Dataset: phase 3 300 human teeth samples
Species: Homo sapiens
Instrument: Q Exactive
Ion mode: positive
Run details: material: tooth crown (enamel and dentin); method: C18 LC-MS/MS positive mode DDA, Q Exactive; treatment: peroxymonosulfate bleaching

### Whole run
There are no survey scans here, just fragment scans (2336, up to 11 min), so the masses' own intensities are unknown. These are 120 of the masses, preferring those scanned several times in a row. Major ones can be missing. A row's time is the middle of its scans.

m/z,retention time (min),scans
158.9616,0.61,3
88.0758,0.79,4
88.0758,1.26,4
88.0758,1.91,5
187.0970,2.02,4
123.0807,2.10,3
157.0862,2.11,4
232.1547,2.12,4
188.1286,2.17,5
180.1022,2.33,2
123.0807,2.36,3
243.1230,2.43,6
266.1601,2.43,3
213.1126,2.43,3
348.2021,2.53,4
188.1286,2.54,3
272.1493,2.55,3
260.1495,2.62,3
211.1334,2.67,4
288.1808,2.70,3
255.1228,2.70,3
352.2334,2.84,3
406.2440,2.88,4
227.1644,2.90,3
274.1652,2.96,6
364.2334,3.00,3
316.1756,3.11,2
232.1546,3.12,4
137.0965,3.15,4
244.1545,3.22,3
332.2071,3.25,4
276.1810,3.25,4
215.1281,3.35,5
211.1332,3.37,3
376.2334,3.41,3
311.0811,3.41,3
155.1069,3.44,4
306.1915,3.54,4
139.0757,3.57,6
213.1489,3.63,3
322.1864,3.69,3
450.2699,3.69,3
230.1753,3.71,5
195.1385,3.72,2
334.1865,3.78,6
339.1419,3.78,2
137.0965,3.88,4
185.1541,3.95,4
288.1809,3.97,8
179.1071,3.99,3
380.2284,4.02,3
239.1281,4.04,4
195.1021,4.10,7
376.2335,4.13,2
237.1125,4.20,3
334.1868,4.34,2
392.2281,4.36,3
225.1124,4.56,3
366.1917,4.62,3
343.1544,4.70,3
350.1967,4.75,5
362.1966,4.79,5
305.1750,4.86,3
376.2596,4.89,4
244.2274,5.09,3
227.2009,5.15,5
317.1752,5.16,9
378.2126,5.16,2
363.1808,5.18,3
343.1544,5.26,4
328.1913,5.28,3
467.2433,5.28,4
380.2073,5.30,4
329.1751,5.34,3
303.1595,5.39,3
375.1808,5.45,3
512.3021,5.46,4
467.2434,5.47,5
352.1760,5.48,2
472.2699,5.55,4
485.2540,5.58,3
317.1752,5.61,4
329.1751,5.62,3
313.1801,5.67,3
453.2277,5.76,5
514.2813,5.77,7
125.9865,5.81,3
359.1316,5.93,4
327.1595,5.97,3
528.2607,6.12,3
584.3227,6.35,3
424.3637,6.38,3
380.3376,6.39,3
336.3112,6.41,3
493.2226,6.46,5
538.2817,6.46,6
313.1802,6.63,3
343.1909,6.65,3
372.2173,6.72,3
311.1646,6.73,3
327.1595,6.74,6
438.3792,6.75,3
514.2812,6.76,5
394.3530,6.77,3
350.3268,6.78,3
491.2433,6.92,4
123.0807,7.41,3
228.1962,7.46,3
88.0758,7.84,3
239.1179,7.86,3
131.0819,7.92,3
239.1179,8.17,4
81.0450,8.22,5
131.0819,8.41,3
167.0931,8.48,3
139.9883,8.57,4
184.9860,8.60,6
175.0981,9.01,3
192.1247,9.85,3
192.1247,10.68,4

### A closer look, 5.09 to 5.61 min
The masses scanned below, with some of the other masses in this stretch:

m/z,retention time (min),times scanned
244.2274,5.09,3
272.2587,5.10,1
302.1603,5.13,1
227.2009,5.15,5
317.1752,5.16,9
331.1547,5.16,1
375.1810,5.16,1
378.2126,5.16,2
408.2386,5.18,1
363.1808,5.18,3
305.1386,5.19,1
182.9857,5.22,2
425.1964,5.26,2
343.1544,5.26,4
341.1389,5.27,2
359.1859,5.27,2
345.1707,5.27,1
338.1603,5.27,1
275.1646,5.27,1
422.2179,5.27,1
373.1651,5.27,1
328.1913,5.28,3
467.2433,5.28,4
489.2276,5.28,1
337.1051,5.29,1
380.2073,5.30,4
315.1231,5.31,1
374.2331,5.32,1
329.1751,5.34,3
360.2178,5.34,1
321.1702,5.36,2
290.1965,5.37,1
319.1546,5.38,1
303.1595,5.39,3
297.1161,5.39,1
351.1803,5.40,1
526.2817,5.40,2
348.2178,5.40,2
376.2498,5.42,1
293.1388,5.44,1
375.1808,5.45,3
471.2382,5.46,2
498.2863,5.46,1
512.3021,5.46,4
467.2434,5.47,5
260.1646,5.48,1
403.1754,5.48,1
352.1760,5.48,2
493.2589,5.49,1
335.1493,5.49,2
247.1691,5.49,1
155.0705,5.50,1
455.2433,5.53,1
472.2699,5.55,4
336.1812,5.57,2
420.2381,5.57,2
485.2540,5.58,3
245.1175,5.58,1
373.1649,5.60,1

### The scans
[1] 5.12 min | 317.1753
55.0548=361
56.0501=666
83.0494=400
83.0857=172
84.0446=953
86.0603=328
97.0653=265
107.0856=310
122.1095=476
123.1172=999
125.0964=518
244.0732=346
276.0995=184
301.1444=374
Composition C19H25O4+; not identified further. (p = 0.91).
Peak formulas, by exact mass: m/z 301.1444 C18H21O4+ (CH4 lost); m/z 125.0964 C8H13O+; m/z 123.1172 C9H15+; m/z 107.0856 C8H11+; m/z 97.0653 C6H9O+; m/z 83.0857 C6H11+; m/z 83.0494 C5H7O+; m/z 55.0548 C4H7+

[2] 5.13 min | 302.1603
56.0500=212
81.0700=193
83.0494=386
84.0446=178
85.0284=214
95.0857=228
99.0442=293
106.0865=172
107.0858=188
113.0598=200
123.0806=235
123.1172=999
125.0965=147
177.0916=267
Composition C14H24NO6+; not identified further. (p = 0.96).
Peak formulas, by exact mass: m/z 177.0916 C11H13O2+; m/z 125.0965 C8H13O+; m/z 123.1172 C9H15+; m/z 113.0598 C6H9O2+; m/z 107.0858 C8H11+; m/z 106.0865 C4H12NO2+; m/z 99.0442 C5H7O2+; m/z 95.0857 C7H11+; m/z 85.0284 C4H5O2+; m/z 84.0446 C4H6NO+; m/z 83.0494 C5H7O+; m/z 81.0700 C6H9+; m/z 56.0500 C3H6N+

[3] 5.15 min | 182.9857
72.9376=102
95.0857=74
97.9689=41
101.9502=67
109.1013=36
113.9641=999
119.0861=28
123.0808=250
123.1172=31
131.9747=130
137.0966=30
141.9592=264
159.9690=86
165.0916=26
Reads as inorganic or metal-containing ion. (p = 0.80)

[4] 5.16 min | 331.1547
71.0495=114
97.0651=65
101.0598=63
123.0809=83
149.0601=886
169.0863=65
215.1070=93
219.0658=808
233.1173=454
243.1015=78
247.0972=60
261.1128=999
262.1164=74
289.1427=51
Composition C19H23O5+; not identified further. (p = 0.99).
Peak formulas, by exact mass: m/z 261.1128 C15H17O4+ (C4H6O lost); m/z 247.0972 C14H15O4+ (C5H8O lost); m/z 243.1015 C15H15O3+ (C4H8O2 lost); m/z 233.1173 C14H17O3+ (C5H6O2 lost); m/z 219.0658 C12H11O4+; m/z 215.1070 C14H15O2+; m/z 169.0863 C9H13O3+; m/z 149.0601 C9H9O2+; m/z 101.0598 C5H9O2+; m/z 97.0651 C6H9O+; m/z 71.0495 C4H7O+

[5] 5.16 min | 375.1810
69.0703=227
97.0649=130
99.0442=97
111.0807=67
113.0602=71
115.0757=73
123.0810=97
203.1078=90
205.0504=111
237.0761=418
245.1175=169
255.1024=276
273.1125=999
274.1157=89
Ion C21H27O6+, likely [M+H]+ of C21H26O6; structure open. (p = 0.84).
Peak formulas, by exact mass: m/z 273.1125 C16H17O4+; m/z 255.1024 C16H15O3+; m/z 245.1175 C15H17O3+; m/z 237.0761 C12H13O5+; m/z 205.0504 C11H9O4+; m/z 203.1078 C13H15O2+; m/z 115.0757 C6H11O2+; m/z 113.0602 C6H9O2+; m/z 111.0807 C7H11O+; m/z 99.0442 C5H7O2+; m/z 97.0649 C6H9O+; m/z 69.0703 C5H9+

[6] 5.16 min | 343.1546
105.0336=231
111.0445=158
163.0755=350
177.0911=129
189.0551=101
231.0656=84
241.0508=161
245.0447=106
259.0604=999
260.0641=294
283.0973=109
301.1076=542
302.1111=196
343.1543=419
Ion C20H23O5+, likely [M+H]+ of C20H22O5; structure open. (p = 0.91).
Peak formulas, by exact mass: m/z 343.1543 C20H23O5+ precursor; m/z 301.1076 C17H17O5+ (C3H6 lost); m/z 283.0973 C17H15O4+ (C3H8O lost); m/z 259.0604 C14H11O5+ (C6H12 lost); m/z 245.0447 C13H9O5+ (C7H14 lost); m/z 241.0508 C14H9O4+; m/z 231.0656 C13H11O4+; m/z 189.0551 C11H9O3+; m/z 177.0911 C11H13O2+; m/z 163.0755 C10H11O2+; m/z 111.0445 C6H7O2+; m/z 105.0336 C7H5O+

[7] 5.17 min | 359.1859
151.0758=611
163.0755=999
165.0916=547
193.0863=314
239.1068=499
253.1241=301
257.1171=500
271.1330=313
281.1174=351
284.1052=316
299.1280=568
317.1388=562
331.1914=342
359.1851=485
Composition C21H27O5+; not identified further. (p = 1.00).
Peak formulas, by exact mass: m/z 359.1851 C21H27O5+ precursor; m/z 331.1914 C20H27O4+ (CO lost); m/z 317.1388 C18H21O5+ (C3H6 lost); m/z 299.1280 C18H19O4+ (C3H8O lost); m/z 284.1052 C17H16O4+•; m/z 281.1174 C18H17O3+; m/z 271.1330 C17H19O3+ (C4H8O2 lost); m/z 257.1171 C16H17O3+; m/z 239.1068 C16H15O2+; m/z 193.0863 C11H13O3+; m/z 165.0916 C10H13O2+; m/z 163.0755 C10H11O2+; m/z 151.0758 C9H11O2+

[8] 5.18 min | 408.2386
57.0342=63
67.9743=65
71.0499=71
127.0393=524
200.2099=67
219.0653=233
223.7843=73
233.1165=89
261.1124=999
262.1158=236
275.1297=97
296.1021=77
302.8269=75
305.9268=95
Ion formula probably C22H34NO6+. (p = 0.63).
Peak formulas, by exact mass: m/z 261.1124 C15H17O4+; m/z 219.0653 C12H11O4+; m/z 127.0393 C6H7O3+; m/z 71.0499 C4H7O+; m/z 57.0342 C3H5O+

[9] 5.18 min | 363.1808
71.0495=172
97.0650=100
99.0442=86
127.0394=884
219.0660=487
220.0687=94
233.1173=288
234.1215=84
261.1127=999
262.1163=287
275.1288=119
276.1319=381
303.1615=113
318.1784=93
Ion C20H27O6+, likely [M+H]+ of C20H26O6; structure open. (p = 0.96).
Peak formulas, by exact mass: m/z 275.1288 C16H19O4+ (C4H8O2 lost); m/z 261.1127 C15H17O4+; m/z 233.1173 C14H17O3+; m/z 219.0660 C12H11O4+; m/z 127.0394 C6H7O3+; m/z 99.0442 C5H7O2+; m/z 97.0650 C6H9O+; m/z 71.0495 C4H7O+

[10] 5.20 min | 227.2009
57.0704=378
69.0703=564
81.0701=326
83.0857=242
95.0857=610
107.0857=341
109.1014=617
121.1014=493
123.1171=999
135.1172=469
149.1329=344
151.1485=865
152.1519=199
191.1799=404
Composition C14H27O2+; not identified further. (p = 1.00).
Peak formulas, by exact mass: m/z 191.1799 C14H23+ (2 H2O lost); m/z 151.1485 C11H19+ (C3H8O2 lost); m/z 149.1329 C11H17+; m/z 123.1171 C9H15+; m/z 121.1014 C9H13+; m/z 109.1014 C8H13+; m/z 107.0857 C8H11+; m/z 95.0857 C7H11+; m/z 83.0857 C6H11+; m/z 81.0701 C6H9+; m/z 69.0703 C5H9+; m/z 57.0704 C4H9+

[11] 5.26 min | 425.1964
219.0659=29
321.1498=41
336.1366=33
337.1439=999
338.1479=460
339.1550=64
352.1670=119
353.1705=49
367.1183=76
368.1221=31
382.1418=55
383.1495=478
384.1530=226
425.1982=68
Ion formula probably C25H29O6+. (p = 0.62).
Peak formulas, by exact mass: m/z 425.1982 C25H29O6+ precursor; m/z 383.1495 C22H23O6+ (C3H6 lost); m/z 367.1183 C21H19O6+ (C4H10 lost); m/z 352.1670 C22H24O4+•; m/z 337.1439 C21H21O4+ (C4H8O2 lost); m/z 321.1498 C21H21O3+

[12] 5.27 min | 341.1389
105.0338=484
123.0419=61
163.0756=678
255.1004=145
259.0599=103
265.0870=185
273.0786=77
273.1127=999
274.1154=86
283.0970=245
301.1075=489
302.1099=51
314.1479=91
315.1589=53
Composition C20H21O5+; not identified further. This scan alone may not settle the call. (p = 0.96).
Peak formulas, by exact mass: m/z 301.1075 C17H17O5+ (C3H4 lost); m/z 283.0970 C17H15O4+ (C3H6O lost); m/z 273.1127 C16H17O4+ (C4H4O lost); m/z 265.0870 C17H13O3+ (C3H8O2 lost); m/z 259.0599 C14H11O5+ (C6H10 lost); m/z 163.0756 C10H11O2+; m/z 105.0338 C7H5O+

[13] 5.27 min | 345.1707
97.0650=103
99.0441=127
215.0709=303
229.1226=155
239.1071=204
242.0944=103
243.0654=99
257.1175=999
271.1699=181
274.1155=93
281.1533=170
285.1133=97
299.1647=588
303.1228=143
Composition C20H25O5+; not identified further. (p = 1.00).
Peak formulas, by exact mass: m/z 303.1228 C17H19O5+ (C3H6 lost); m/z 299.1647 C19H23O3+ (CH2O2 lost); m/z 285.1133 C17H17O4+ (C3H8O lost); m/z 271.1699 C18H23O2+ (C2H2O3 lost); m/z 257.1175 C16H17O3+ (C4H8O2 lost); m/z 243.0654 C14H11O4+; m/z 242.0944 C15H14O3+•; m/z 239.1071 C16H15O2+; m/z 229.1226 C15H17O2+; m/z 215.0709 C13H11O3+; m/z 99.0441 C5H7O2+; m/z 97.0650 C6H9O+

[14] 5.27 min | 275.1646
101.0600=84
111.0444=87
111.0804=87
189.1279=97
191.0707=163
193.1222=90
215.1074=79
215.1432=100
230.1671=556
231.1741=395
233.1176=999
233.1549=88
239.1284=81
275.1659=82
Composition C17H23O3+; not identified further. (p = 0.93).
Peak formulas, by exact mass: m/z 275.1659 C17H23O3+ precursor; m/z 233.1549 C15H21O2+ (C2H2O lost); m/z 233.1176 C14H17O3+ (C3H6 lost); m/z 231.1741 C16H23O+ (CO2 lost); m/z 230.1671 C16H22O+•; m/z 215.1432 C15H19O+ (C2H4O2 lost); m/z 215.1074 C14H15O2+ (C3H8O lost); m/z 193.1222 C12H17O2+ (C5H6O lost); m/z 191.0707 C11H11O3+ (C6H12 lost); m/z 189.1279 C13H17O+ (C4H6O2 lost); m/z 111.0804 C7H11O+; m/z 111.0444 C6H7O2+; m/z 101.0600 C5H9O2+

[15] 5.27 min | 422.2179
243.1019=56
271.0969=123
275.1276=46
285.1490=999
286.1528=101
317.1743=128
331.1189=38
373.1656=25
Ion formula probably C22H32NO7+. (p = 0.54).
Peak formulas, by exact mass: m/z 285.1490 C18H21O3+; m/z 275.1276 C16H19O4+; m/z 243.1019 C15H15O3+

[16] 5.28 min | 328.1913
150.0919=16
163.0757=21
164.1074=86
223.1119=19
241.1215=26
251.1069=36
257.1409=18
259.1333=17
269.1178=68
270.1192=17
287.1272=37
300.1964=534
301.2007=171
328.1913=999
Composition C20H26NO3+; not identified further. (p = 0.99).
Peak formulas, by exact mass: m/z 328.1913 C20H26NO3+ precursor; m/z 300.1964 C19H26NO2+ (CO lost); m/z 269.1178 C17H17O3+ (C3H9N lost); m/z 251.1069 C17H15O2+; m/z 164.1074 C10H14NO+; m/z 163.0757 C10H11O2+

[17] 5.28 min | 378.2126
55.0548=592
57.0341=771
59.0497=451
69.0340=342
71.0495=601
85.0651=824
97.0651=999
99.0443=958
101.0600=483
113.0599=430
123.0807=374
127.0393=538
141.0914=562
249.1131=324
Composition C17H32NO8+; not identified further. (p = 0.91).
Structure candidates for C17H28O8 [M+NH4]+, most likely first: C(OCC(COCC1CO1)(COCC1CO1)COCC1CO1)C1CO1 23%; other 77%
Peak formulas, by exact mass: m/z 249.1131 C14H17O4+; m/z 141.0914 C8H13O2+; m/z 127.0393 C6H7O3+; m/z 113.0599 C6H9O2+; m/z 101.0600 C5H9O2+; m/z 99.0443 C5H7O2+; m/z 97.0651 C6H9O+; m/z 85.0651 C5H9O+; m/z 71.0495 C4H7O+; m/z 69.0340 C4H5O+; m/z 59.0497 C3H7O+; m/z 57.0341 C3H5O+; m/z 55.0548 C4H7+

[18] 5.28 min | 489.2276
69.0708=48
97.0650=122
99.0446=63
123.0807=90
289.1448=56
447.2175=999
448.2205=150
Ion formula probably C28H34NaO6+. Another ion of the same compound would help confirm this. (p = 0.58).
Peak formulas, by exact mass: m/z 447.2175 C28H31O5+; m/z 289.1448 C17H21O4+; m/z 99.0446 C5H7O2+; m/z 97.0650 C6H9O+; m/z 69.0708 C5H9+

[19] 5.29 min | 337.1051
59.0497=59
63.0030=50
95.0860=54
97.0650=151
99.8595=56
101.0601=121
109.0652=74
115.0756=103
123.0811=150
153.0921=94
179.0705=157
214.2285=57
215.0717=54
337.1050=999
Ion formula probably C18H18NaO5+. This scan alone may not settle the call. (p = 0.90).
Structure candidates for C18H18O5 [M+Na]+, most likely first: [1-(4-methoxyphenyl)-1-oxopropan-2-yl] 2-phenoxyacetate, COc1ccc(C(=O)C(C)OC(=O)COc2ccccc2)cc1 12%; 4-[(E)-2-(3,4,5-trimethoxyphenyl)ethenyl]benzoic acid, COc1cc(C=Cc2ccc(C(=O)O)cc2)cc(OC)c1OC 4%; O=C(O)CC1COc2cc(OCCOc3ccccc3)ccc21 4%; other 80%
Peak formulas, by exact mass: m/z 337.1050 C18H18NaO5+ precursor; m/z 215.0717 C13H11O3+; m/z 179.0705 C10H11O3+; m/z 153.0921 C9H13O2+; m/z 115.0756 C6H11O2+; m/z 109.0652 C7H9O+; m/z 101.0601 C5H9O2+; m/z 97.0650 C6H9O+; m/z 95.0860 C7H11+; m/z 59.0497 C3H7O+

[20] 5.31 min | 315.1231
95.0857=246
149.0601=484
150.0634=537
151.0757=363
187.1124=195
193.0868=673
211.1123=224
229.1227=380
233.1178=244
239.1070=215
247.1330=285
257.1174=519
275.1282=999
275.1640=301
Ion C18H19O5+, likely [M+H]+ of C18H18O5; structure open. (p = 0.84).
Peak formulas, by exact mass: m/z 257.1174 C16H17O3+ (C2H2O2 lost); m/z 239.1070 C16H15O2+ (C2H4O3 lost); m/z 233.1178 C14H17O3+ (C4H2O2 lost); m/z 229.1227 C15H17O2+ (C3H2O3 lost); m/z 211.1123 C15H15O+; m/z 193.0868 C11H13O3+; m/z 187.1124 C13H15O+; m/z 151.0757 C9H11O2+; m/z 149.0601 C9H9O2+; m/z 95.0857 C7H11+

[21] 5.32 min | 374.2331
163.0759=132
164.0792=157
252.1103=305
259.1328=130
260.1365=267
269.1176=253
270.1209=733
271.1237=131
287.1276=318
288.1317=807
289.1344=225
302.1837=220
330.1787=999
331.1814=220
No confident formula. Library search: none.

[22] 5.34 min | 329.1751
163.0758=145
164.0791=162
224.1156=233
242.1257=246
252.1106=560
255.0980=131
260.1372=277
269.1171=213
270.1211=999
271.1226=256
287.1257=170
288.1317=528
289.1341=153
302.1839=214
Ion formula probably C20H25O4+. Much of the strong signal is not assigned to this ion.

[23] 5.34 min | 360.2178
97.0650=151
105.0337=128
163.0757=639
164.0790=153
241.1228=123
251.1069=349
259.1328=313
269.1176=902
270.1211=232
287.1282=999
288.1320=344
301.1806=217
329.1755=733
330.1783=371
Losses from the precursor: CH5N to 329.1755. Low-mass fragments fit 97.0650 C6H9O+. Ranked ion formulas (unconfirmed): C21H30NO4+, score 0.33. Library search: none.

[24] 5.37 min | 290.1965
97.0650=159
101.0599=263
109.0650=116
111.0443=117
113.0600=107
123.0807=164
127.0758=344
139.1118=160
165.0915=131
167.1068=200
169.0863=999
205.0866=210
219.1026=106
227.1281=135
Ion C14H28NO5+, likely [M+NH4]+ of C14H24O5; structure open. Much of the strong signal is not assigned to this ion.

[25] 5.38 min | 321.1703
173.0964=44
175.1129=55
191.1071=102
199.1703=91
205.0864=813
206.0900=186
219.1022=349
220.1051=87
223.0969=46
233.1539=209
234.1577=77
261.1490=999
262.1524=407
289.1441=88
Ion C18H25O5+, likely [M+H]+ of C18H24O5; structure open. (p = 0.91).
Peak formulas, by exact mass: m/z 289.1441 C17H21O4+ (CH4O lost); m/z 261.1490 C16H21O3+ (C2H4O2 lost); m/z 233.1539 C15H21O2+ (C3H4O3 lost); m/z 223.0969 C12H15O4+ (C6H10O lost); m/z 219.1022 C13H15O3+; m/z 205.0864 C12H13O3+; m/z 191.1071 C12H15O2+; m/z 175.1129 C12H15O+; m/z 173.0964 C12H13O+

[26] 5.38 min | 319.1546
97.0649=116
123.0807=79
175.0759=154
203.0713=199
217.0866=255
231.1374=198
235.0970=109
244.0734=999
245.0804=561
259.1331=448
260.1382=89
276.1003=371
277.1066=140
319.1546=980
Ion C18H23O5+, likely [M+H]+ of C18H22O5; structure open. (p = 0.72).
Peak formulas, by exact mass: m/z 319.1546 C18H23O5+ precursor; m/z 276.1003 C15H16O5+•; m/z 259.1331 C16H19O3+ (C2H4O2 lost); m/z 244.0734 C14H12O4+•; m/z 235.0970 C13H15O4+ (C5H8O lost); m/z 217.0866 C13H13O3+; m/z 203.0713 C12H11O3+; m/z 175.0759 C11H11O2+; m/z 97.0649 C6H9O+

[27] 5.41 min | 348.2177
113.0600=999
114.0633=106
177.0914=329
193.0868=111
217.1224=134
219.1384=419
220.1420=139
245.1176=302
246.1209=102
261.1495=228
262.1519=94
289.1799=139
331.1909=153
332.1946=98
Ion C20H30NO4+, likely [M+NH4]+ of C20H26O4; structure open. (p = 0.98).
Peak formulas, by exact mass: m/z 331.1909 C20H27O4+ (NH3 lost); m/z 289.1799 C18H25O3+ (C2H5NO lost); m/z 261.1495 C16H21O3+ (C4H9NO lost); m/z 245.1176 C15H17O3+; m/z 219.1384 C14H19O2+; m/z 217.1224 C14H17O2+; m/z 193.0868 C11H13O3+; m/z 177.0914 C11H13O2+; m/z 113.0600 C6H9O2+

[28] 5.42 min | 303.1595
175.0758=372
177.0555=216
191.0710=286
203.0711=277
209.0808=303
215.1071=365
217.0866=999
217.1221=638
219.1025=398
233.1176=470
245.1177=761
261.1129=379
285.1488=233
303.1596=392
Composition C18H23O4+; not identified further. (p = 0.99).
Peak formulas, by exact mass: m/z 303.1596 C18H23O4+ precursor; m/z 285.1488 C18H21O3+ (H2O lost); m/z 261.1129 C15H17O4+ (C3H6 lost); m/z 245.1177 C15H17O3+ (C3H6O lost); m/z 233.1176 C14H17O3+ (C4H6O lost); m/z 219.1025 C13H15O3+ (C5H8O lost); m/z 217.1221 C14H17O2+ (C4H6O2 lost); m/z 217.0866 C13H13O3+ (C5H10O lost); m/z 215.1071 C14H15O2+ (C4H8O2 lost); m/z 209.0808 C11H13O4+ (C7H10 lost); m/z 203.0711 C12H11O3+; m/z 191.0710 C11H11O3+; m/z 177.0555 C10H9O3+; m/z 175.0758 C11H11O2+

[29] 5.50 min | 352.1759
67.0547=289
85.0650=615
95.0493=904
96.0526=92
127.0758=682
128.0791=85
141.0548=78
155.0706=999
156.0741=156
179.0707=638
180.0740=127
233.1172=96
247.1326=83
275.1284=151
Ion C18H26NO6+, likely [M+NH4]+ of C18H22O6; structure open. (p = 0.97).
Peak formulas, by exact mass: m/z 275.1284 C16H19O4+ (C2H7NO2 lost); m/z 247.1326 C15H19O3+; m/z 233.1172 C14H17O3+; m/z 179.0707 C10H11O3+; m/z 155.0706 C8H11O3+; m/z 141.0548 C7H9O3+; m/z 127.0758 C7H11O2+; m/z 95.0493 C6H7O+; m/z 85.0650 C5H9O+; m/z 67.0547 C5H7+

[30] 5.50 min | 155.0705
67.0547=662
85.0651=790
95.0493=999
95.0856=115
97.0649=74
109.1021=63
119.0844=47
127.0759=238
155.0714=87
Composition C8H11O3+; not identified further. (p = 1.00).
Peak formulas, by exact mass: m/z 155.0714 C8H11O3+ precursor; m/z 127.0759 C7H11O2+ (CO lost); m/z 97.0649 C6H9O+ (C2H2O2 lost); m/z 95.0493 C6H7O+ (C2H4O2 lost); m/z 85.0651 C5H9O+ (C3H2O2 lost); m/z 67.0547 C5H7+ (C3H4O3 lost)

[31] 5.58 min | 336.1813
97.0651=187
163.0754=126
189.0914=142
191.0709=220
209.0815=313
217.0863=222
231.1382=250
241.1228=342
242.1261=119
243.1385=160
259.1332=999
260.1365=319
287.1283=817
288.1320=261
Ion C18H26NO5+, likely [M+NH4]+ of C18H22O5; structure open. (p = 0.96).
Peak formulas, by exact mass: m/z 287.1283 C17H19O4+; m/z 259.1332 C16H19O3+ (C2H7NO2 lost); m/z 243.1385 C16H19O2+ (C2H7NO3 lost); m/z 241.1228 C16H17O2+; m/z 231.1382 C15H19O2+; m/z 217.0863 C13H13O3+; m/z 209.0815 C11H13O4+; m/z 191.0709 C11H11O3+; m/z 189.0914 C12H13O2+; m/z 163.0754 C10H11O2+; m/z 97.0651 C6H9O+

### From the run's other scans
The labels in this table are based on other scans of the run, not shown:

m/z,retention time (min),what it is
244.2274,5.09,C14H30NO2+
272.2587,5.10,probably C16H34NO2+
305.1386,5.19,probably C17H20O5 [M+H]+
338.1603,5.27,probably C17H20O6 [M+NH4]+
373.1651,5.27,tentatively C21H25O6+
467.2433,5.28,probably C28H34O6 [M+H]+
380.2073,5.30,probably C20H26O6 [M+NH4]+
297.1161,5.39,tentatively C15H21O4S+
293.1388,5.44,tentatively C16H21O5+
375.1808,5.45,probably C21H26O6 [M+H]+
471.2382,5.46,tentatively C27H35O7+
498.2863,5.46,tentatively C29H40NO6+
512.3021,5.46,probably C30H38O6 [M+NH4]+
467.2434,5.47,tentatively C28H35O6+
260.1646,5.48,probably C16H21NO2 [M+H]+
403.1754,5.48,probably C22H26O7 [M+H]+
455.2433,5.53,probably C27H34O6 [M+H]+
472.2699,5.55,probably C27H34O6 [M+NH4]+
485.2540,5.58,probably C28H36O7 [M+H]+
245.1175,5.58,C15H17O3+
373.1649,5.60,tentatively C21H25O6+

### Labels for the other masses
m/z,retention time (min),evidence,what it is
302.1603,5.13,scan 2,C14H24NO6+
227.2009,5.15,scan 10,C14H27O2+
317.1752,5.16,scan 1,C19H25O4+
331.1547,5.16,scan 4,C19H23O5+
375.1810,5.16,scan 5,probably C21H26O6 [M+H]+
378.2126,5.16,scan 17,C17H32NO8+
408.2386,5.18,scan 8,tentatively C22H34NO6+
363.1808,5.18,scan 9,probably C20H26O6 [M+H]+
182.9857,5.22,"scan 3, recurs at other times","probably an inorganic or metal-containing ion (perhaps background, or a peak's tail)"
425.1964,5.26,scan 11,tentatively C25H29O6+
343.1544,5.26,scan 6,probably C20H22O5 [M+H]+
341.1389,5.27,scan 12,probably C20H21O5+
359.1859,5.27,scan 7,C21H27O5+
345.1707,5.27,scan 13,C20H25O5+
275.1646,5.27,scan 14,C17H23O3+
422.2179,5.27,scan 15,tentatively C22H32NO7+
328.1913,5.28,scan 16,C20H26NO3+
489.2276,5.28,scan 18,tentatively C28H34NaO6+
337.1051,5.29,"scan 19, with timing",probably [M+Na]+ of the molecule that gives 315.1231 (C18H18O5)
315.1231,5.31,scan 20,probably C18H18O5 [M+H]+
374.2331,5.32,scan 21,unknown
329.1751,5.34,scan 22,tentatively C20H25O4+ (the spectrum may be mixed)
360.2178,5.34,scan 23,unknown
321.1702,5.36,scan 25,probably C18H24O5 [M+H]+
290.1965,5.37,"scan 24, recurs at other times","probably C14H24O5 [M+NH4]+ (the spectrum may be mixed) (perhaps background, or a peak's tail)"
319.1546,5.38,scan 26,probably C18H22O5 [M+H]+
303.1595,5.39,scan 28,C18H23O4+
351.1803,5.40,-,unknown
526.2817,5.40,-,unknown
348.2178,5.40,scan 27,probably C20H26O4 [M+NH4]+
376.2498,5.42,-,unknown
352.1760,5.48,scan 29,probably C18H22O6 [M+NH4]+
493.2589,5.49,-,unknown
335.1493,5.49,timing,probably [M+H]+ of the molecule that gives 352.1760 (C18H22O6)
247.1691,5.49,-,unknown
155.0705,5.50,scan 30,C8H11O3+
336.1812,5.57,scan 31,probably C18H22O5 [M+NH4]+
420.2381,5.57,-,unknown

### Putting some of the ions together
- At 5.31 min, 2 masses probably come from one molecule, C18H18O5: 315.1231 [M+H]+ and 337.1051 [M+Na]+.
- At 5.48 min, 2 masses probably come from one molecule, C18H22O6: 352.1760 [M+NH4]+ and 335.1493 [M+H]+.